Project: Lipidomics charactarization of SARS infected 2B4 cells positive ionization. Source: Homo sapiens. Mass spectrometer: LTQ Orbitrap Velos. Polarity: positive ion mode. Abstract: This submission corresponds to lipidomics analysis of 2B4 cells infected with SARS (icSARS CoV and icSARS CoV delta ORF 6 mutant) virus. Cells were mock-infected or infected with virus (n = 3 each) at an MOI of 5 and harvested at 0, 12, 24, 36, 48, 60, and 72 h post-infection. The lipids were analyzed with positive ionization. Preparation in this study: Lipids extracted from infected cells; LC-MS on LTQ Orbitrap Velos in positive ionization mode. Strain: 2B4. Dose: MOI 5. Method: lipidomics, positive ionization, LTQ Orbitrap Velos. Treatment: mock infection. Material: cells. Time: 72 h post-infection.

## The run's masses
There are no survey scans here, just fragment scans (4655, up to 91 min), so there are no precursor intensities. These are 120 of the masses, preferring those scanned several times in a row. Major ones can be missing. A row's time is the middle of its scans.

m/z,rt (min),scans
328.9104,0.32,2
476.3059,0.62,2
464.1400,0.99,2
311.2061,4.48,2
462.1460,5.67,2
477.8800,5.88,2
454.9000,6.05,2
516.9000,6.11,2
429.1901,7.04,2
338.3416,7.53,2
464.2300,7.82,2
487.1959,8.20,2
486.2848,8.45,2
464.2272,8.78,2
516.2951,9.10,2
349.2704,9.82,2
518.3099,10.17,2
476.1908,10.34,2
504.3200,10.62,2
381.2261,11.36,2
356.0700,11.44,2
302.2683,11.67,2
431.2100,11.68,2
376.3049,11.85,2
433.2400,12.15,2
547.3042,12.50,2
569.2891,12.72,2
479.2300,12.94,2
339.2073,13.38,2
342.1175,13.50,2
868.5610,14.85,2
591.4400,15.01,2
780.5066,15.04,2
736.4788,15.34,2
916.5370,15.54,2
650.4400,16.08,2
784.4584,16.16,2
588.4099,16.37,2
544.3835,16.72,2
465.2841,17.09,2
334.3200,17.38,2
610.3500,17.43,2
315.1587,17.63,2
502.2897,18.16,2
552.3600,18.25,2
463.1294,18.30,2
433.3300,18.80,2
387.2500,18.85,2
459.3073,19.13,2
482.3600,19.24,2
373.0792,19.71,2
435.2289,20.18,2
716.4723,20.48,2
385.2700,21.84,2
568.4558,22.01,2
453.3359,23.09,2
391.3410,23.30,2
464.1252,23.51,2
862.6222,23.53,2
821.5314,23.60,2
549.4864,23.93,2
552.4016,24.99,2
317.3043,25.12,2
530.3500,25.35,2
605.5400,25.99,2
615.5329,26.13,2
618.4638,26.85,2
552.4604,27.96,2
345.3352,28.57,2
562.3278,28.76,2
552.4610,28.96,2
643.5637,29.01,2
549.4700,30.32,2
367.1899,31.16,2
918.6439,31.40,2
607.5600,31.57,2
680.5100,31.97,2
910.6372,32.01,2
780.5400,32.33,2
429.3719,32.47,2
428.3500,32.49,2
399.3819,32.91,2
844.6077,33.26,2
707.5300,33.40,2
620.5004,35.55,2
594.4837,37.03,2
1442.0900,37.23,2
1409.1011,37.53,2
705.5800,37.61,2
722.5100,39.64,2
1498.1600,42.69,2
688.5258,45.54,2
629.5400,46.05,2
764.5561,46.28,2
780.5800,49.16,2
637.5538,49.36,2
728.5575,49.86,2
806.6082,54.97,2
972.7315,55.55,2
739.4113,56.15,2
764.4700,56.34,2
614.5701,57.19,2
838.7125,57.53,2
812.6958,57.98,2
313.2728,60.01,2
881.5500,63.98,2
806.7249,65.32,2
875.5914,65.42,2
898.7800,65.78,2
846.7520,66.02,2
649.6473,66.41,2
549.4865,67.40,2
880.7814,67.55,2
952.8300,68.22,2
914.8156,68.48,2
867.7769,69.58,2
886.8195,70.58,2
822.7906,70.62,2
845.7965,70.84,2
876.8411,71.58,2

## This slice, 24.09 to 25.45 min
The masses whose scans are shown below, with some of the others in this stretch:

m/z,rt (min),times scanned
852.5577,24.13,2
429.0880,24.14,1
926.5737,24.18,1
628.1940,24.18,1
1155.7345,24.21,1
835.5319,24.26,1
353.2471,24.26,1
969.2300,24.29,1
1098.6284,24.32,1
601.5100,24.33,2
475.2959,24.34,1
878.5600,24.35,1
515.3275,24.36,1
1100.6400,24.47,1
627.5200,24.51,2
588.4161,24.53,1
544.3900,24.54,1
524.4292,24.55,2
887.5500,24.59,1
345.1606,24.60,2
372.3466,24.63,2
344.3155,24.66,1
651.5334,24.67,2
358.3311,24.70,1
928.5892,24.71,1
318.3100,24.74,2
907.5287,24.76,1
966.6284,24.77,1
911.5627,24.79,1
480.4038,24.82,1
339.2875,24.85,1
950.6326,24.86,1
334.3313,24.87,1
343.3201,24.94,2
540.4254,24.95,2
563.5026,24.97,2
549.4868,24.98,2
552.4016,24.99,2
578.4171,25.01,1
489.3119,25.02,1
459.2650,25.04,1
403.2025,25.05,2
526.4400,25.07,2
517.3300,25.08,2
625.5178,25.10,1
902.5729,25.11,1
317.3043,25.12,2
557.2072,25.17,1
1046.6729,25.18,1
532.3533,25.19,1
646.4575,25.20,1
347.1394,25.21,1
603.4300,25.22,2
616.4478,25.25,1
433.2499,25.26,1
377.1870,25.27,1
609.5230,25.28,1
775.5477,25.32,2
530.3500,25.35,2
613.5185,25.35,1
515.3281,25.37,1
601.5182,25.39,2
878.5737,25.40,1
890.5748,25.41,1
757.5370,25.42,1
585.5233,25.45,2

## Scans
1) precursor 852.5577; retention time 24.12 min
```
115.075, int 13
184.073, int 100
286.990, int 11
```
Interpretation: Tentative composition C43H83NO13P+. Another ion of the same compound would help confirm this.
Assigned peaks:
m/z 184.073 C5H15NO4P+
m/z 115.075 C6H11O2+

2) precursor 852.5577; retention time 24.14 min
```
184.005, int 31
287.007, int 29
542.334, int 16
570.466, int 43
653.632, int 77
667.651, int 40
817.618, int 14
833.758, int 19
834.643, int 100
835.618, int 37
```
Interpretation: Tentative composition C43H83NO13P+. Some main peaks are unassigned, so the spectrum may be mixed.

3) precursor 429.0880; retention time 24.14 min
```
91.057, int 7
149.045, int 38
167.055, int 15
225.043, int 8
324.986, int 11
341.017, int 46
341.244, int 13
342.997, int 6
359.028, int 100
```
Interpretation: Reads as siloxane background ion.

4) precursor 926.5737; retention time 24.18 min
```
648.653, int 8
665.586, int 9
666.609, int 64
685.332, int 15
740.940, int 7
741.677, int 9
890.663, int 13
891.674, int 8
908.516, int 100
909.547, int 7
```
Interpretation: Tentative composition C49H85NO13P+.

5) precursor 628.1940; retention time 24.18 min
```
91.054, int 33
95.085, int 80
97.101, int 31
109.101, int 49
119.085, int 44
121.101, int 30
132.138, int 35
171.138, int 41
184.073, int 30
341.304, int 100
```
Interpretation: Small ions: 132.138 C7H18NO+, 121.101 C9H13+, 119.085 C9H11+, 109.101 C8H13+, 97.101 C7H13+, 95.085 C7H11+, 91.054 C7H7+. Often a marker: 91.054 (benzyl or tropylium); isomers are possible. Formula: undetermined. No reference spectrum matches.

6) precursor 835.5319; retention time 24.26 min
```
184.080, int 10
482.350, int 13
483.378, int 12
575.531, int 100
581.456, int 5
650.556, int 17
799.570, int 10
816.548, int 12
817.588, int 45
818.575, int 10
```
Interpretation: Tentative composition C43H80O13P+. This scan alone may not settle the call.
Assigned peaks:
m/z 581.456 C31H66O7P+
m/z 483.378 C25H56O6P+
m/z 482.350 C28H51O4P+•

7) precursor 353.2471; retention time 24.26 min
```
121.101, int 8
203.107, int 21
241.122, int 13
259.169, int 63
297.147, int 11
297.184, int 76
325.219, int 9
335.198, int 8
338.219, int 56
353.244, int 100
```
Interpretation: Mass differences fit C4H8 to 297.184. Small ions: 121.101 C9H13+. Formula: undetermined. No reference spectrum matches.

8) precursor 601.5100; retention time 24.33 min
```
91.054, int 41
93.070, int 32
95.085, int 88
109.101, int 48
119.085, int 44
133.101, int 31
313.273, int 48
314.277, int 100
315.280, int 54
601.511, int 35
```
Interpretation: Small ions: 133.101 C10H13+, 119.085 C9H11+, 109.101 C8H13+, 95.085 C7H11+, 93.070 C7H9+, 91.054 C7H7+. Often a marker: 91.054 (benzyl or tropylium); isomers are possible. Formula: undetermined. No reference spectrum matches.

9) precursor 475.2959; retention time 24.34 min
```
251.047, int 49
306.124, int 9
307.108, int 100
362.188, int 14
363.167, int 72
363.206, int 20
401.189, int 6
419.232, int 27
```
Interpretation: Tentative composition C28H44O4P+. The call may need more than this one scan.
Assigned peaks:
m/z 307.108 C16H20O4P+
m/z 251.047 C12H12O4P+
Possible structures for C28H43O4P [M+H]+ (probability):
bis(2,4-ditert-butylphenyl) hydrogen phosphate, CC(C)(C)c1ccc(OP(=O)(O)Oc2ccc(C(C)(C)C)cc2C(C)(C)C)c(C(C)(C)C)c1 (22%)
bis(3,5-ditert-butyl-4-hydroxyphenyl)phosphinic acid, CC(C)(C)c1cc(P(=O)(O)c2cc(C(C)(C)C)c(O)c(C(C)(C)C)c2)cc(C(C)(C)C)c1O (4%)
CC(C)(C)c1cc(-c2cc(C(C)(C)C)cc(C(C)(C)C)c2OP(O)O)c(O)c(C(C)(C)C)c1 (3%)
bis(3,5-ditert-butylphenyl) hydrogen phosphate, CC(C)(C)c1cc(OP(=O)(O)Oc2cc(C(C)(C)C)cc(C(C)(C)C)c2)cc(C(C)(C)C)c1 (3%)
not listed (68%)

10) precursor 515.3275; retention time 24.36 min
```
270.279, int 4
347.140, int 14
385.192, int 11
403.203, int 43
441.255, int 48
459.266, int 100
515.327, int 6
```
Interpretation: Tentative composition C31H48O4P+.
Assigned peaks:
m/z 515.327 precursor
m/z 459.266 C27H40O4P+ (C4H8 lost)
m/z 441.255 C27H38O3P+ (C4H10O lost)
m/z 403.203 C23H32O4P+
m/z 385.192 C23H30O3P+
m/z 347.140 C19H24O4P+

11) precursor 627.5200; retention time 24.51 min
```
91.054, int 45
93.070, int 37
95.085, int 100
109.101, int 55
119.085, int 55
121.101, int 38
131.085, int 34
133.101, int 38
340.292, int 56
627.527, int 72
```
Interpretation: Small ions: 133.101 C10H13+, 131.085 C10H11+, 121.101 C9H13+, 119.085 C9H11+, 109.101 C8H13+, 95.085 C7H11+, 93.070 C7H9+, 91.054 C7H7+. Often a marker: 91.054 (benzyl or tropylium); isomers are possible. Formula: undetermined. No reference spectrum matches.

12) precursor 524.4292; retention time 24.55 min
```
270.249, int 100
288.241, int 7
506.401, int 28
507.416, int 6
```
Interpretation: Tentative composition C31H58NO5+. This scan alone may not settle the call. Some main peaks are unassigned, so the spectrum may be mixed.

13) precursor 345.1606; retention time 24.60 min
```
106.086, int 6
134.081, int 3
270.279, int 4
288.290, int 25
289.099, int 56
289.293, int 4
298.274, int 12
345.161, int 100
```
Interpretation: Mass differences fit C4H8 to 289.099. Small ions: 106.086 C4H12NO2+. Formula: undetermined. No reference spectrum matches.

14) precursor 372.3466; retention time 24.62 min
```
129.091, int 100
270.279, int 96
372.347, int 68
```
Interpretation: Composition C22H46NO3+; not identified further. This scan alone may not settle the call.
Assigned peaks:
m/z 372.347 precursor
m/z 270.279 C17H36NO+
m/z 129.091 C7H13O2+

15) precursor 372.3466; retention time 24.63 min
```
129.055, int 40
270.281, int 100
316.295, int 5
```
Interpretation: Composition C22H46NO3+; not identified further. This scan alone may not settle the call.

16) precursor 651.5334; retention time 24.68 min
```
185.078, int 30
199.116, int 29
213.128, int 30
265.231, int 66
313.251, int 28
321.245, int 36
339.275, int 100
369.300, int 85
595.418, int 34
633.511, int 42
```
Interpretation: Composition C43H71O4+; not identified further. This scan alone may not settle the call. Some main peaks are unassigned, so the spectrum may be mixed.

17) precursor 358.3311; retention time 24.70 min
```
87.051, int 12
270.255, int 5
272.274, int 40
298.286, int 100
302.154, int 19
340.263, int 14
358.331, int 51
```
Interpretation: Composition C21H44NO3+; not identified further. This scan alone may not settle the call.

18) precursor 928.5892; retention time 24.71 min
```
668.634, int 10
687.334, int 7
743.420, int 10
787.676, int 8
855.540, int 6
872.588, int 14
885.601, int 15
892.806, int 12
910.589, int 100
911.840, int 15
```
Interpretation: Tentative composition C49H87NO13P+. This scan alone may not settle the call.

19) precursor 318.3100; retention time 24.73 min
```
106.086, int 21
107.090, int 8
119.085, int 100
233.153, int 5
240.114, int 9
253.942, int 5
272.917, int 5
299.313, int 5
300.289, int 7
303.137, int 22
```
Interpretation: Small ions: 106.086 C4H12NO2+. Ranked ion formulas (unconfirmed): C17H40N3O2+, score 0.09. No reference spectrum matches.

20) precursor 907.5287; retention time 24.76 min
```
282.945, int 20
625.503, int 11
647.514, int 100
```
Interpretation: Likely the lipid PI 40:8 (C49H79O13P, [M+H]+). This scan alone may not settle the call.
Assigned peaks:
m/z 647.514 C40H72O4P+
m/z 625.503 C37H69O7+

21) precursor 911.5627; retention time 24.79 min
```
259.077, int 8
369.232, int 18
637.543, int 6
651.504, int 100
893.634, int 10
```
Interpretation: Likely the lipid PI 40:6 (C49H83O13P, [M+H]+). This scan alone may not settle the call.
Assigned peaks:
m/z 637.543 C39H73O6+

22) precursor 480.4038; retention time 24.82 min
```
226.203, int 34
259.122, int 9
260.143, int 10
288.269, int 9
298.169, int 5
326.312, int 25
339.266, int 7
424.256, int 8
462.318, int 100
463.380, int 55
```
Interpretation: Tentative composition C29H54NO4+. This scan alone may not settle the call.

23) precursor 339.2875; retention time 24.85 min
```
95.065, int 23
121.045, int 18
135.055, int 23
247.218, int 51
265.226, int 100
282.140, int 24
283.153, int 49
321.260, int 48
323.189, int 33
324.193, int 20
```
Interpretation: Tentative composition C21H39O3+. This scan alone may not settle the call. Some main peaks are unassigned, so the spectrum may be mixed.

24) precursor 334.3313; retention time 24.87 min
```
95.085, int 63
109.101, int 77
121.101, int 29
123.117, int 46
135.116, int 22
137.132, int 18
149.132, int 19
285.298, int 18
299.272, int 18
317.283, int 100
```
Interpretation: Small ions: 123.117 C9H15+, 121.101 C9H13+, 109.101 C8H13+, 95.085 C7H11+. Formula: undetermined. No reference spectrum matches.

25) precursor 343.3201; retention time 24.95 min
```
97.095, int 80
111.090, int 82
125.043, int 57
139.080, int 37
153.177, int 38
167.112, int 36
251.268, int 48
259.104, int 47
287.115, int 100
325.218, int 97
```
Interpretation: Tentative composition C21H43O3+. Some main peaks are unassigned, so the spectrum may be mixed.

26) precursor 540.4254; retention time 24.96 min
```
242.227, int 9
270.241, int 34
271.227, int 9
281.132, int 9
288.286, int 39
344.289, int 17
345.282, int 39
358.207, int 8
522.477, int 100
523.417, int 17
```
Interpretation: Tentative composition C31H58NO6+. Some main peaks are unassigned, so the spectrum may be mixed.

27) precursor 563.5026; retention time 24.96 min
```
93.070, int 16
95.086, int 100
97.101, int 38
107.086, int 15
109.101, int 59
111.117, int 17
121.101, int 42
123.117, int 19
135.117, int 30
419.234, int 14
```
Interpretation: Tentative composition C36H67O4+.
Assigned peaks:
m/z 135.117 C10H15+
m/z 123.117 C9H15+
m/z 121.101 C9H13+
m/z 111.117 C8H15+
m/z 109.101 C8H13+
m/z 107.086 C8H11+
m/z 97.101 C7H13+
m/z 95.086 C7H11+
m/z 93.070 C7H9+

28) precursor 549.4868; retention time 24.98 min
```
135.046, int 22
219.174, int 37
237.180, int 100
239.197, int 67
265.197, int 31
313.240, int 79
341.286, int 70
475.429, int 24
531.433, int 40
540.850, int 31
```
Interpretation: Composition C35H65O4+; not identified further. This scan alone may not settle the call.

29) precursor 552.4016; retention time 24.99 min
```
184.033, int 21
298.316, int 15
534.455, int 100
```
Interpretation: Composition C28H59NO7P+; not identified further. This scan alone may not settle the call. Some main peaks are unassigned, so the spectrum may be mixed.

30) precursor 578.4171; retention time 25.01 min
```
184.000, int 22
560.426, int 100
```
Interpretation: Composition C30H61NO7P+; not identified further. This scan alone may not settle the call. Some main peaks are unassigned, so the spectrum may be mixed.

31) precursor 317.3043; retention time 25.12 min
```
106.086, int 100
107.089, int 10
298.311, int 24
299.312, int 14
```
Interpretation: Tentative composition C19H41O3+.

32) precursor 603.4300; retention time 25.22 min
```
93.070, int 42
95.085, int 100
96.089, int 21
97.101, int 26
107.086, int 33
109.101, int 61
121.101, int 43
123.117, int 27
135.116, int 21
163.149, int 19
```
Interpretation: Small ions: 163.149 C12H19+, 135.116 C10H15+, 123.117 C9H15+, 121.101 C9H13+, 109.101 C8H13+, 107.086 C8H11+, 97.101 C7H13+, 95.085 C7H11+, 93.070 C7H9+. Ranked ion formulas (unconfirmed): C42H55N2O+, score 0.14. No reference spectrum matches.

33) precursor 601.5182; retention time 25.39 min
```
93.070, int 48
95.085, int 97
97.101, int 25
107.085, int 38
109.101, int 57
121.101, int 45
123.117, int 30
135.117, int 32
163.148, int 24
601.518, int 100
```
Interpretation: C39H69O4+; most likely C39H70O5 as [M+H-H2O]+. No structure assigned.
Assigned peaks:
m/z 601.518 precursor
m/z 163.148 C12H19+
m/z 135.117 C10H15+
m/z 123.117 C9H15+
m/z 121.101 C9H13+
m/z 109.101 C8H13+
m/z 107.085 C8H11+
m/z 97.101 C7H13+
m/z 95.085 C7H11+
m/z 93.070 C7H9+

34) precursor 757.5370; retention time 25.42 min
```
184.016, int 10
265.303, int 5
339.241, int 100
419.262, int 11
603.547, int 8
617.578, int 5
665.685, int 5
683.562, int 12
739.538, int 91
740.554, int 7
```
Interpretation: Tentative composition C42H78O9P+. Another ion of the same compound would help confirm this.

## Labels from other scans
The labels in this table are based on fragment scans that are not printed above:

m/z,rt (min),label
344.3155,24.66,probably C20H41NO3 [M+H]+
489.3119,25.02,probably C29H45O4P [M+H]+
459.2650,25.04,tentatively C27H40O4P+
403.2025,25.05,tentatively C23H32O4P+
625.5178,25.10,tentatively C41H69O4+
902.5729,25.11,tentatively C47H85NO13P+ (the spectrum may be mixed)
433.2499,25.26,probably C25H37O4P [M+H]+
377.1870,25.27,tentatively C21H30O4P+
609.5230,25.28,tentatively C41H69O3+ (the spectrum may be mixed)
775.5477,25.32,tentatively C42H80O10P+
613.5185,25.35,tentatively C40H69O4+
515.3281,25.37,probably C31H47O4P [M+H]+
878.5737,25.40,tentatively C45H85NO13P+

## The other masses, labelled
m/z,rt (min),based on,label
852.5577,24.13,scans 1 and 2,tentatively C43H83NO13P+
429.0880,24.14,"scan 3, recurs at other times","probably a siloxane background ion (perhaps background, or a peak's tail)"
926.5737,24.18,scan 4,tentatively C49H85NO13P+
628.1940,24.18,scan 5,unassigned
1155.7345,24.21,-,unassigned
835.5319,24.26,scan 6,tentatively C43H80O13P+
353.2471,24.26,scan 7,unassigned
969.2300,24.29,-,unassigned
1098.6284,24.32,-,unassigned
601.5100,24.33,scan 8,unassigned
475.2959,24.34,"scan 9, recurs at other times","tentatively C28H44O4P+ (perhaps background, or a peak's tail)"
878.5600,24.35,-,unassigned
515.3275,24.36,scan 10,tentatively C31H48O4P+
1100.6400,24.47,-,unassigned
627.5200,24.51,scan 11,unassigned
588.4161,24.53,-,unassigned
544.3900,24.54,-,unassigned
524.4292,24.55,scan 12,tentatively C31H58NO5+ (the spectrum may be mixed)
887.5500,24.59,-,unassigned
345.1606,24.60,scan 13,unassigned
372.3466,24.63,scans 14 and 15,probably C22H46NO3+
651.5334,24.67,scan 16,probably C43H71O4+ (the spectrum may be mixed)
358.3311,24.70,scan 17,probably C21H44NO3+
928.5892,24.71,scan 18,tentatively C49H87NO13P+
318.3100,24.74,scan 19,unassigned
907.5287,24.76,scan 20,"likely PI 40:8, C49H79O13P [M+H]+"
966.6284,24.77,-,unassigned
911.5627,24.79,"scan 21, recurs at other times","likely PI 40:6, C49H83O13P [M+H]+ (perhaps background, or a peak's tail)"
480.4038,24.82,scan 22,tentatively C29H54NO4+
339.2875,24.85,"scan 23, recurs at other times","tentatively C21H39O3+ (the spectrum may be mixed) (perhaps background, or a peak's tail)"
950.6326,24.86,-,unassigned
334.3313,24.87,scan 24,unassigned
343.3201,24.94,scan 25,tentatively C21H43O3+ (the spectrum may be mixed)
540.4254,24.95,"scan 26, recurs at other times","tentatively C31H58NO6+ (the spectrum may be mixed) (perhaps background, or a peak's tail)"
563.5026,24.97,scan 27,tentatively C36H67O4+
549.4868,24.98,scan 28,probably C35H65O4+
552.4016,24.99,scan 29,probably C28H59NO7P+ (the spectrum may be mixed)
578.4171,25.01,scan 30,probably C30H61NO7P+ (the spectrum may be mixed)
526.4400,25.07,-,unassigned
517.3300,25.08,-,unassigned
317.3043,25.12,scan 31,tentatively C19H41O3+
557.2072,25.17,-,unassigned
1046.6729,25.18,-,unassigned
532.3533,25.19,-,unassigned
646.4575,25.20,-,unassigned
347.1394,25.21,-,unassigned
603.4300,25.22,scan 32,unassigned
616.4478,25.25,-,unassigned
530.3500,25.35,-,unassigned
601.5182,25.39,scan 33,probably C39H70O5 [M+H-H2O]+
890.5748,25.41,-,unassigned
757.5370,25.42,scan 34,tentatively C42H78O9P+
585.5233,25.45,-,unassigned